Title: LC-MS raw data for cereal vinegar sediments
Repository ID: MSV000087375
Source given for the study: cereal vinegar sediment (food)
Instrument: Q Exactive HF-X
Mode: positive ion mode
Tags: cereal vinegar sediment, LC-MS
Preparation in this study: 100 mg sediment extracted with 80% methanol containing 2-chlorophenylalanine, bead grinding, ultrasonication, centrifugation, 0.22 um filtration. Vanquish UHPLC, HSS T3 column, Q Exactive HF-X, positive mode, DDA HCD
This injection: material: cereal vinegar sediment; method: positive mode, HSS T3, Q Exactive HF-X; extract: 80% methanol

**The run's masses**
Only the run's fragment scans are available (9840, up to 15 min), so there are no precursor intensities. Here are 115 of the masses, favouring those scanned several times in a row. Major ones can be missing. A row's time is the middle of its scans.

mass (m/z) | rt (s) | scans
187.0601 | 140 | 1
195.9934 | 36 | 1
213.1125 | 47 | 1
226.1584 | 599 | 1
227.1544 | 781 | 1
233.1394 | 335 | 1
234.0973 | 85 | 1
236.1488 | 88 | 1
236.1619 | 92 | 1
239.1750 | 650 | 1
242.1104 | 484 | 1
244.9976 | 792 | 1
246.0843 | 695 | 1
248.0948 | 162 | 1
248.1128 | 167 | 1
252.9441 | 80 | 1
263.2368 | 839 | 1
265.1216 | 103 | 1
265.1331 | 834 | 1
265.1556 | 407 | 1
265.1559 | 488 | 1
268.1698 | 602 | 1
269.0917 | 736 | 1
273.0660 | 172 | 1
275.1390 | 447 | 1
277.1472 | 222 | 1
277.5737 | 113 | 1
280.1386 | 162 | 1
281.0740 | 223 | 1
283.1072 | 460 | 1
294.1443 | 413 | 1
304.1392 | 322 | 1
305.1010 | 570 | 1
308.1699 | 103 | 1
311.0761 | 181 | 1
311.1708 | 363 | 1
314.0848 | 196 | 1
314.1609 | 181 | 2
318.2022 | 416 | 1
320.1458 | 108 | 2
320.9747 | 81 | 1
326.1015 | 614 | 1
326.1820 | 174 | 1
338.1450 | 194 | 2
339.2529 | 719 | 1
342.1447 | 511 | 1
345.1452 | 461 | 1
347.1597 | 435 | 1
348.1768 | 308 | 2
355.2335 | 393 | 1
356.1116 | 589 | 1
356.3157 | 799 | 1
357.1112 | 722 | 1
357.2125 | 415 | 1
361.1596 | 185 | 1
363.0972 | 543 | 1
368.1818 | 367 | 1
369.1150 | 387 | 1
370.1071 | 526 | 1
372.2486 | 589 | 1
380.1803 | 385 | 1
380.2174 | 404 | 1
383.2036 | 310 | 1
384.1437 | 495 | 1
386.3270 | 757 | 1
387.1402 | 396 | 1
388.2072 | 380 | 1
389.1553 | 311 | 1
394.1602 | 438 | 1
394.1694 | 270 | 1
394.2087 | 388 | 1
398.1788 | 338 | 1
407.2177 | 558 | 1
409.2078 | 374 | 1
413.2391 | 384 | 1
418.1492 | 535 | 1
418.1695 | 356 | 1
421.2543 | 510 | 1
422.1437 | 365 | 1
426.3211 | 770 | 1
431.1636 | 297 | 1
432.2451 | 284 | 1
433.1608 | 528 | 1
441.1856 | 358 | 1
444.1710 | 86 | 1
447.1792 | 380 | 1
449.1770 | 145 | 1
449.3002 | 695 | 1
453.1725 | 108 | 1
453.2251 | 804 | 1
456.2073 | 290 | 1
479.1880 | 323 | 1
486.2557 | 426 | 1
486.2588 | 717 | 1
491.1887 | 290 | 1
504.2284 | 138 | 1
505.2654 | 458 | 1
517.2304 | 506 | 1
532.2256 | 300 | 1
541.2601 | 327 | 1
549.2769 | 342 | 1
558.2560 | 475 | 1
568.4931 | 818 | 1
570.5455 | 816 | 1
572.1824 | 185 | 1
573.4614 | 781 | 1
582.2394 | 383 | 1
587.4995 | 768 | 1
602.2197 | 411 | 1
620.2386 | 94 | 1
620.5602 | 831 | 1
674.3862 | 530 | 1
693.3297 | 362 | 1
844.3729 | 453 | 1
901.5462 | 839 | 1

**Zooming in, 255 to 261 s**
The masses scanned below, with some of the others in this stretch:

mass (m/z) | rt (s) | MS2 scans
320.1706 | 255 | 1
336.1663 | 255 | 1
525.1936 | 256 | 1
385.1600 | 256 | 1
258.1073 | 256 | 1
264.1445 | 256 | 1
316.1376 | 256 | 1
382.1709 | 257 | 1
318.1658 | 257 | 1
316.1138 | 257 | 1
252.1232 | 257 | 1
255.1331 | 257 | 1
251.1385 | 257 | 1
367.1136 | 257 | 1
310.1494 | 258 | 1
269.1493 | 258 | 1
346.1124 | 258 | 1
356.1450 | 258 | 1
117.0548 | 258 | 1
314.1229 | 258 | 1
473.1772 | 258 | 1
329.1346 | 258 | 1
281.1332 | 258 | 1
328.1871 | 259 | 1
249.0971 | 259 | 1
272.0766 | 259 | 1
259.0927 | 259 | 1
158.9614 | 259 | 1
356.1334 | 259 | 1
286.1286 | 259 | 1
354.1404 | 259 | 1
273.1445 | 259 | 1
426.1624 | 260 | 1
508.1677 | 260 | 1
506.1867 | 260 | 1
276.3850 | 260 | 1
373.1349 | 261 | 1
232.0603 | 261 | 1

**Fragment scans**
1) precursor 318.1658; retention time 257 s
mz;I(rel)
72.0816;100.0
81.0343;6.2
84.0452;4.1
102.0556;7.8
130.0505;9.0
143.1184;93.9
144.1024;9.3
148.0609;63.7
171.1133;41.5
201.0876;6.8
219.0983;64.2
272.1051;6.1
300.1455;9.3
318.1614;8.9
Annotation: Likely formula C13H23N3O6 ([M+H]+, ion C13H24N3O6+). Estimated probability 0.95.
Assigned peaks:
- 219.0983: C8H15N2O5+ (C5H9NO lost)
- 201.0876: C8H13N2O4+
- 171.1133: C8H15N2O2+
- 148.0609: C5H10NO4+
- 144.1024: C7H14NO2+
- 143.1184: C7H15N2O+
- 130.0505: C5H8NO3+
- 102.0556: C4H8NO2+
- 84.0452: C4H6NO+
- 81.0343: C5H5O+
- 72.0816: C4H10N+

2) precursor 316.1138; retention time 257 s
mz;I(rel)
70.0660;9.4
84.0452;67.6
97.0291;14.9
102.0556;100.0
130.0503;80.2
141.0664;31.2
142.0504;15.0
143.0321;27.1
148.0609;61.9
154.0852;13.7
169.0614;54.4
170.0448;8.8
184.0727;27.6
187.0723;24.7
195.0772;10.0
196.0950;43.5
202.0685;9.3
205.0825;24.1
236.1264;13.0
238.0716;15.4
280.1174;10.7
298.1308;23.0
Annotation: Likely formula C12H17N3O7 ([M+H]+, ion C12H18N3O7+). Estimated probability 0.87.
Assigned peaks:
- 238.0716: C11H12NO5+ (CH6N2O2 lost)
- 205.0825: C7H13N2O5+
- 202.0685: C3H12N3O7+
- 195.0772: C9H11N2O3+
- 187.0723: C7H11N2O4+
- 170.0448: C7H8NO4+
- 169.0614: C7H9N2O3+
- 148.0609: C5H10NO4+
- 142.0504: C6H8NO3+
- 141.0664: C6H9N2O2+
- 130.0503: C5H8NO3+
- 102.0556: C4H8NO2+
- 97.0291: C5H5O2+
- 84.0452: C4H6NO+
- 70.0660: C4H8N+

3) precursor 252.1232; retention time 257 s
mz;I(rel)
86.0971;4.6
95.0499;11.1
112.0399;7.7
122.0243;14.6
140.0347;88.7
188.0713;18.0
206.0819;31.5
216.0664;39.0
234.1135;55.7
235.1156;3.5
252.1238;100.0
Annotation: The ion is C13H18NO4+. Estimated probability 1.00.
Assigned peaks:
- 252.1238: C13H18NO4+ precursor
- 234.1135: C13H16NO3+ (H2O lost)
- 206.0819: C11H12NO3+ (C2H6O lost)
- 188.0713: C11H10NO2+
- 140.0347: C6H6NO3+
- 122.0243: C6H4NO2+
- 112.0399: C5H6NO2+
- 95.0499: C6H7O+
- 86.0971: C5H12N+

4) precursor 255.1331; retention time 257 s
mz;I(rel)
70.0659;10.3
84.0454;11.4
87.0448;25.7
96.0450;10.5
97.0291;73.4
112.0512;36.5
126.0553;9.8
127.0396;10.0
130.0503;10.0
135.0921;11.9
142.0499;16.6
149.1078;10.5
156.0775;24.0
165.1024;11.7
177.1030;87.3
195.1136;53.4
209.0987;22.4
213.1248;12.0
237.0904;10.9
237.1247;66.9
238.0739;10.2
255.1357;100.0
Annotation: Best ion formula, uncertain: C12H19N2O4+. This ion alone may not settle the call. Estimated probability 0.83.
Assigned peaks:
- 255.1357: C12H19N2O4+ precursor
- 237.1247: C12H17N2O3+ (H2O lost)
- 213.1248: C10H17N2O3+ (C2H2O lost)
- 195.1136: C10H15N2O2+ (C2H4O2 lost)
- 177.1030: C10H13N2O+ (C2H6O3 lost)
- 165.1024: C9H13N2O+ (C3H6O3 lost)
- 149.1078: C9H13N2+
- 142.0499: C6H8NO3+
- 135.0921: C8H11N2+
- 130.0503: C5H8NO3+
- 127.0396: C6H7O3+
- 126.0553: C6H8NO2+
- 97.0291: C5H5O2+
- 96.0450: C5H6NO+
- 87.0448: C4H7O2+
- 84.0454: C4H6NO+
- 70.0659: C4H8N+

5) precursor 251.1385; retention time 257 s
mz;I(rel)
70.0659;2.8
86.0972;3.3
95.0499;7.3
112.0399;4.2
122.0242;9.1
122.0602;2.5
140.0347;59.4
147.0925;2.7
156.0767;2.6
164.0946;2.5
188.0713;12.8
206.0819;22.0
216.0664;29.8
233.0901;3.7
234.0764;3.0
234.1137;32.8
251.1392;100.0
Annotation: Best ion formula, uncertain: C13H19N2O3+. Estimated probability 0.72.
Assigned peaks:
- 251.1392: C13H19N2O3+ precursor
- 234.1137: C13H16NO3+ (NH3 lost)
- 206.0819: C11H12NO3+ (C2H7N lost)
- 188.0713: C11H10NO2+
- 147.0925: C9H11N2+
- 140.0347: C6H6NO3+
- 122.0602: C7H8NO+
- 122.0242: C6H4NO2+
- 112.0399: C5H6NO2+
- 95.0499: C6H7O+
- 86.0972: C5H12N+
- 70.0659: C4H8N+

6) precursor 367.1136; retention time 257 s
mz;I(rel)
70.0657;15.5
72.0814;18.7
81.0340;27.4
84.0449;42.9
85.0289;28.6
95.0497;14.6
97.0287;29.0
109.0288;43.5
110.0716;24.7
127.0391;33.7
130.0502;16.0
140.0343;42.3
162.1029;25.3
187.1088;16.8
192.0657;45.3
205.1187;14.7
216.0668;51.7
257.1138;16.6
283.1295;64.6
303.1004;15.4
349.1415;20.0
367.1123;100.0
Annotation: Small ions: 162.1029 C9H12N3+, 140.0343 C6H6NO3+, 130.0502 C5H8NO3+, 127.0391 C6H7O3+, 110.0716 C5H8N3+, 109.0288 C6H5O2+, 97.0287 C5H5O2+, 95.0497 C6H7O+, 85.0289 C4H5O2+, 84.0449 C4H6NO+, 81.0340 C5H5O+, 72.0814 C4H10N+, 70.0657 C4H8N+. Often a marker: 110.0716 (histidine immonium), 84.0449 (glutamate or glutamine fragment), 70.0657 (proline immonium); isomers are possible.

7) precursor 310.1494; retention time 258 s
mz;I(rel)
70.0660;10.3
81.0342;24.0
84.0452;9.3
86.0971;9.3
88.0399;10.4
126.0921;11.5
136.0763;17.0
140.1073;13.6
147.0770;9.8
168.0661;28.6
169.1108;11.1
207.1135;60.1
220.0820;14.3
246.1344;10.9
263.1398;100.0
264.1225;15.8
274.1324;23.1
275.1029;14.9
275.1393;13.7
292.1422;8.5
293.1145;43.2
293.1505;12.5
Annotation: Best ion formula, uncertain: C12H24NO8+. This ion alone may not settle the call.

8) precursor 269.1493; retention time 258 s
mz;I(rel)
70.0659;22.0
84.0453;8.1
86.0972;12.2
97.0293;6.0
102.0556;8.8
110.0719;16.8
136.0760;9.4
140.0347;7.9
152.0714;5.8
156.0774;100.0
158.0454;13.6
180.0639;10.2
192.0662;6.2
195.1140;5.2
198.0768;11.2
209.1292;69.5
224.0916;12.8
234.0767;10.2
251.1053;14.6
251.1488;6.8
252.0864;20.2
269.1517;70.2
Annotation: The ion is C13H21N2O4+. This ion alone may not settle the call.

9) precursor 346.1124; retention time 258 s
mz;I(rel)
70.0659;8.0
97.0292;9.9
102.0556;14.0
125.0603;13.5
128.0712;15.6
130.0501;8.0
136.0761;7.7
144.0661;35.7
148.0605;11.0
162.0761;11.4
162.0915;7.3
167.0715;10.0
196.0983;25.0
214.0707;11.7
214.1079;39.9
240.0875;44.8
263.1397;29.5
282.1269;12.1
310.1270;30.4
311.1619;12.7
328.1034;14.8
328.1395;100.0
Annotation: Mass differences fit H2O to 328.1034, C5H8O4 to 214.0707. Small ions: 167.0715 C9H11O3+, 144.0661 C6H10NO3+, 136.0761 C8H10NO+, 130.0501 C5H8NO3+, 128.0712 C6H10NO2+, 125.0603 C7H9O2+, 102.0556 C4H8NO2+, 97.0292 C5H5O2+, 70.0659 C4H8N+.

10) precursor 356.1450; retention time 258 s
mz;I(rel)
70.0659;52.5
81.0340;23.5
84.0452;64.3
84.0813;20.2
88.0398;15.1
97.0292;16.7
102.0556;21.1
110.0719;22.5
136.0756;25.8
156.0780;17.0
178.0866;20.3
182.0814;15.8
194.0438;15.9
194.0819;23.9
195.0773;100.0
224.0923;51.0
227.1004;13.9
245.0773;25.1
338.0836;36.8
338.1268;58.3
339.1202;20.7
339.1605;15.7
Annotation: Mass differences fit NH3 to 339.1202. Small ions: 110.0719 C5H8N3+, 102.0556 C4H8NO2+, 97.0292 C5H5O2+, 88.0398 C3H6NO2+, 84.0813 C5H10N+, 84.0452 C4H6NO+, 81.0340 C5H5O+, 70.0659 C4H8N+. Often a marker: 110.0719 (histidine immonium), 84.0813 (lysine or pipecolate immonium), 84.0452 (glutamate or glutamine fragment); isomers are possible.

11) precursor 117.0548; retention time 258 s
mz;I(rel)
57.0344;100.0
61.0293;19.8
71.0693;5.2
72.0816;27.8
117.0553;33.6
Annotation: Likely formula C5H8O3 ([M+H]+, ion C5H9O3+). Estimated probability 0.75.
Assigned peaks:
- 117.0553: C5H9O3+ precursor
- 61.0293: C2H5O2+ (C3H4O lost)
- 57.0344: C3H5O+ (C2H4O2 lost)

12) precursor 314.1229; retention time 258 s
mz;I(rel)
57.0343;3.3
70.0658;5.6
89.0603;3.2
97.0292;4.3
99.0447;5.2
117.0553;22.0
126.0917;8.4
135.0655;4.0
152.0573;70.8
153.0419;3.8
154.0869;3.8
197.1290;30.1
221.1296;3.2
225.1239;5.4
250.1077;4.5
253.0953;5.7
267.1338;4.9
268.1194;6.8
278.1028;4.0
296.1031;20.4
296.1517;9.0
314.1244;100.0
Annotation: The ion is C14H20NO7+. This ion alone may not settle the call.

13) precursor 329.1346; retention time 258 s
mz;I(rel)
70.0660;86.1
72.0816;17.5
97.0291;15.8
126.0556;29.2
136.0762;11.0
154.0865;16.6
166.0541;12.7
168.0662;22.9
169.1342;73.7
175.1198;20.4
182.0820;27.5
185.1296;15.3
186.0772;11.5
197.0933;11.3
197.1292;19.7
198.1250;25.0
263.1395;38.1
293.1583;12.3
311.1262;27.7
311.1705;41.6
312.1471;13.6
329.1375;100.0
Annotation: Best ion formula, uncertain: C14H21N2O7+. Estimated probability 0.53.
Assigned peaks:
- 329.1375: C14H21N2O7+ precursor
- 311.1262: C14H19N2O6+ (H2O lost)
- 197.1292: C10H17N2O2+
- 197.0933: C9H13N2O3+
- 186.0772: C8H12NO4+
- 185.1296: C9H17N2O2+
- 182.0820: C9H12NO3+
- 169.1342: C9H17N2O+
- 168.0662: C8H10NO3+
- 166.0541: C11H6N2+•
- 154.0865: C8H12NO2+
- 136.0762: C8H10NO+
- 126.0556: C6H8NO2+
- 97.0291: C5H5O2+
- 72.0816: C4H10N+
- 70.0660: C4H8N+

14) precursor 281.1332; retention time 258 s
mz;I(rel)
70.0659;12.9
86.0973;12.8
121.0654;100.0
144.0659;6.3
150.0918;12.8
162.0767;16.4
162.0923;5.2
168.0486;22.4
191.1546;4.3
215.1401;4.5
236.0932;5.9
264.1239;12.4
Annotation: Small ions: 162.0767 C6H12NO4+, 150.0918 C9H12NO+, 144.0659 C6H10NO3+, 121.0654 C8H9O+, 86.0973 C5H12N+, 70.0659 C4H8N+.

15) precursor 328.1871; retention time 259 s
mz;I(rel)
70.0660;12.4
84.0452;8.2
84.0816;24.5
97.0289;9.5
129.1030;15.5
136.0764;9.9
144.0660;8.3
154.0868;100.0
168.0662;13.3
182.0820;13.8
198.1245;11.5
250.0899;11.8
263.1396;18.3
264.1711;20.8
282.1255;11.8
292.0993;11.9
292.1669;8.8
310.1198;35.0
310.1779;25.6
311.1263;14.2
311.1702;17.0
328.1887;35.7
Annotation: Best ion formula, uncertain: C15H26N3O5+. Estimated probability 0.82.
Assigned peaks:
- 328.1887: C15H26N3O5+ precursor
- 310.1779: C15H24N3O4+ (H2O lost)
- 292.1669: C15H22N3O3+ (2 H2O lost)
- 264.1711: C14H22N3O2+ (CH2O2 + H2O lost)
- 263.1396: C14H19N2O3+
- 198.1245: C9H16N3O2+
- 182.0820: C9H12NO3+
- 168.0662: C8H10NO3+
- 154.0868: C8H12NO2+
- 144.0660: C6H10NO3+
- 136.0764: C8H10NO+
- 129.1030: C6H13N2O+
- 97.0289: C5H5O2+
- 84.0816: C5H10N+
- 84.0452: C4H6NO+
- 70.0660: C4H8N+

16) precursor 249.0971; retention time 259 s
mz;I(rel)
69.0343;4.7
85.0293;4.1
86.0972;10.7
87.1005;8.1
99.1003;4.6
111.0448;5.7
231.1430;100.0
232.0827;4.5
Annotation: Small ions: 111.0448 C6H7O2+, 86.0972 C5H12N+.

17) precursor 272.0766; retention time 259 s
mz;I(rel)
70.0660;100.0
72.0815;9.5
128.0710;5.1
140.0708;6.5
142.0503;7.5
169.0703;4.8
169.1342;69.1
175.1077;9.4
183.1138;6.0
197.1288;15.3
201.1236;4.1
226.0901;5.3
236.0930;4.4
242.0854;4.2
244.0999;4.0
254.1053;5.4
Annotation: Best ion formula, uncertain: C11H14NO7+. This scan alone may not settle the call. Estimated probability 0.85.
Assigned peaks:
- 142.0503: C6H8NO3+
- 140.0708: C7H10NO2+
- 128.0710: C6H10NO2+
- 72.0815: C4H10N+
- 70.0660: C4H8N+

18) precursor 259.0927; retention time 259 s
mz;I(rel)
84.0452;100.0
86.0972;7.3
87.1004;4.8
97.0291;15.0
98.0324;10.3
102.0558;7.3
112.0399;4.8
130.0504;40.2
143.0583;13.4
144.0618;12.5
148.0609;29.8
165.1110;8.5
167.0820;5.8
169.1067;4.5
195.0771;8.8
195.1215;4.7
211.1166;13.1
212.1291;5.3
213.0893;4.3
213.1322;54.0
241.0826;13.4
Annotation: Likely formula C10H14N2O6 ([M+H]+, ion C10H15N2O6+). Estimated probability 0.82. Likely class: Carboxylic acids and derivatives.
Assigned peaks:
- 241.0826: C10H13N2O5+ (H2O lost)
- 195.0771: C9H11N2O3+ (CH2O2 + H2O lost)
- 167.0820: C8H11N2O2+ (C2H4O4 lost)
- 148.0609: C5H10NO4+
- 130.0504: C5H8NO3+
- 112.0399: C5H6NO2+
- 102.0558: C4H8NO2+
- 97.0291: C5H5O2+
- 86.0972: C5H12N+
- 84.0452: C4H6NO+
Ranked candidates:
- O=C(O)CCC1N=C(O)C(CCC(=O)O)N=C1O as [M+H]+ (0.15)
- PyroGlu-Glu, O=C(O)CCC(NC(=O)C1CCC(=O)N1)C(=O)O as [M+H]+ (0.08)
- .gamma.-Glutamyl-L-glutamic Acid, NC(CCC(=O)NC(CCC(=O)O)C(=O)O)C(=O)O as [M+H-H2O]+ (0.07)
- Glu-glu, NC(CCC(=O)O)C(=O)NC(CCC(=O)O)C(=O)O as [M+H-H2O]+ (0.04)
- something else (0.66)

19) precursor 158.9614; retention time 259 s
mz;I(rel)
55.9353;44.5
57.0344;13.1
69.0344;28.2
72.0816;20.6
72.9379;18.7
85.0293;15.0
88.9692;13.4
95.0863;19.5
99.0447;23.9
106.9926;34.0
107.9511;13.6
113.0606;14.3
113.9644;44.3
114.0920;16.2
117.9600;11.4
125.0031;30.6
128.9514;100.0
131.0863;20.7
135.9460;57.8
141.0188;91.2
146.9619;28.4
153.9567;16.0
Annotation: Reads as salt cluster ion. This scan alone may not settle the call. Estimated probability 0.78.

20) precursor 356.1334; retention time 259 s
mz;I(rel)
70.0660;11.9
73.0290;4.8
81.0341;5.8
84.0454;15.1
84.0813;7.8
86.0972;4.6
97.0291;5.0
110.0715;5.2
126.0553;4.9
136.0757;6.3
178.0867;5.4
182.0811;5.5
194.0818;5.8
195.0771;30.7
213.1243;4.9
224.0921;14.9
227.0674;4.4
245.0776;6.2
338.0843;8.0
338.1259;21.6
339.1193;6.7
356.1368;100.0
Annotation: Mass differences fit C5H8O4 to 224.0921, C6H10O5 to 194.0818. Small ions: 126.0553 C6H8NO2+, 110.0715 C5H8N3+, 97.0291 C5H5O2+, 86.0972 C5H12N+, 84.0813 C5H10N+, 81.0341 C5H5O+, 73.0290 C3H5O2+. Often a marker: 110.0715 (histidine immonium), 84.0813 (lysine or pipecolate immonium); isomers are possible.

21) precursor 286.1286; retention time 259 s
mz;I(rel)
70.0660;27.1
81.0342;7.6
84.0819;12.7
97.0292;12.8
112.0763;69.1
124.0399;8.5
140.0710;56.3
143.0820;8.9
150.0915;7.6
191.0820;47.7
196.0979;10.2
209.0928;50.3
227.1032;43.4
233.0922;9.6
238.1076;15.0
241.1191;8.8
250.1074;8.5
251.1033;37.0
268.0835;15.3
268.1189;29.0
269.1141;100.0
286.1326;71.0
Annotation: Likely calcium adduct ion: CaC7H24N3O6+. Estimated probability 0.52.

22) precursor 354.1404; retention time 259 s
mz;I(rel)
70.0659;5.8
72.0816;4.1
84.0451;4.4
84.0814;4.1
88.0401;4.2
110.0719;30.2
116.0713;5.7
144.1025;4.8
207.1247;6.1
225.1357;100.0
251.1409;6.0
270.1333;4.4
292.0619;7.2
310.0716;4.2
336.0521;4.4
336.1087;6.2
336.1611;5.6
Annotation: Small ions: 116.0713 C5H10NO2+, 110.0719 C5H8N3+, 70.0659 C4H8N+. Often a marker: 110.0719 (histidine immonium); isomers are possible. Candidate ion formulas, none certain: C14H20N5O6+ 0.45.

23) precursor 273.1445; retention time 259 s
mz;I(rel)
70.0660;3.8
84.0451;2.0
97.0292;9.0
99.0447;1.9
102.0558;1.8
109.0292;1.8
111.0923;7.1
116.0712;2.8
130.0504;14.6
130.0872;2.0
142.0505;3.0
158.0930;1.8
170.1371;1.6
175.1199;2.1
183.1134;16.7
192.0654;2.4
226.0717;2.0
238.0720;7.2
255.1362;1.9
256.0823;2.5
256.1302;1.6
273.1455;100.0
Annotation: The ion is C12H21N2O5+. Estimated probability 0.98.
Assigned peaks:
- 273.1455: C12H21N2O5+ precursor
- 183.1134: C9H15N2O2+ (C3H6O3 lost)
- 142.0505: C6H8NO3+
- 130.0872: C6H12NO2+
- 130.0504: C5H8NO3+
- 116.0712: C5H10NO2+
- 111.0923: C6H11N2+
- 109.0292: C6H5O2+
- 102.0558: C4H8NO2+
- 99.0447: C5H7O2+
- 97.0292: C5H5O2+
- 84.0451: C4H6NO+
- 70.0660: C4H8N+

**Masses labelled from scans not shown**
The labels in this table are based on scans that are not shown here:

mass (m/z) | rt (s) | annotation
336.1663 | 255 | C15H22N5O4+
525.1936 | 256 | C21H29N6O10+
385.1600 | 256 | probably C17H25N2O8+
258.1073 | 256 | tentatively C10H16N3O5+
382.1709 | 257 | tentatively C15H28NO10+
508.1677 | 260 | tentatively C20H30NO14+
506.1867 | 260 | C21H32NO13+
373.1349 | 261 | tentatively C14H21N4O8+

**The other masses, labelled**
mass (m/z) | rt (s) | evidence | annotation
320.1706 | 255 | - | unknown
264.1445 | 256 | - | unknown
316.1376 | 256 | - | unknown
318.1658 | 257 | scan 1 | probably C13H23N3O6 [M+H]+
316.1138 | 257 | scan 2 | probably C12H17N3O7 [M+H]+
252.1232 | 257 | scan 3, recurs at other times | C13H18NO4+ (perhaps background, or a peak's tail)
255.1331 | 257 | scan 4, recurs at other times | tentatively C12H19N2O4+ (perhaps background, or a peak's tail)
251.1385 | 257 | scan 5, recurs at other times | tentatively C13H19N2O3+ (perhaps background, or a peak's tail)
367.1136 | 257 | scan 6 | unknown
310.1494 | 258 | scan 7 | tentatively C12H24NO8+
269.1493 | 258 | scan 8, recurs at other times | probably C13H21N2O4+ (perhaps background, or a peak's tail)
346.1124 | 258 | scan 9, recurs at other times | unknown (perhaps background, or a peak's tail)
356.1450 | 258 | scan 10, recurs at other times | unknown (perhaps background, or a peak's tail)
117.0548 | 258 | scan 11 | probably C5H8O3 [M+H]+
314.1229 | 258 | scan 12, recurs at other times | probably C14H20NO7+ (perhaps background, or a peak's tail)
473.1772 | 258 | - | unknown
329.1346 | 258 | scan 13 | tentatively C14H21N2O7+
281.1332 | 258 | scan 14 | unknown
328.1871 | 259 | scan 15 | tentatively C15H26N3O5+
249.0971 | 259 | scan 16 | unknown
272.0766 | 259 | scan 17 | tentatively C11H14NO7+
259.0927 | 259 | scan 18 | probably C10H14N2O6 [M+H]+
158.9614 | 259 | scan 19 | probably a salt cluster ion
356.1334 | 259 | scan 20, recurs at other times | unknown (perhaps background, or a peak's tail)
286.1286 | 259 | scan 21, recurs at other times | probably a calcium adduct ion (perhaps background, or a peak's tail)
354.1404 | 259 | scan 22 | unknown
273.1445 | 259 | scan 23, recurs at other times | C12H21N2O5+ (perhaps background, or a peak's tail)
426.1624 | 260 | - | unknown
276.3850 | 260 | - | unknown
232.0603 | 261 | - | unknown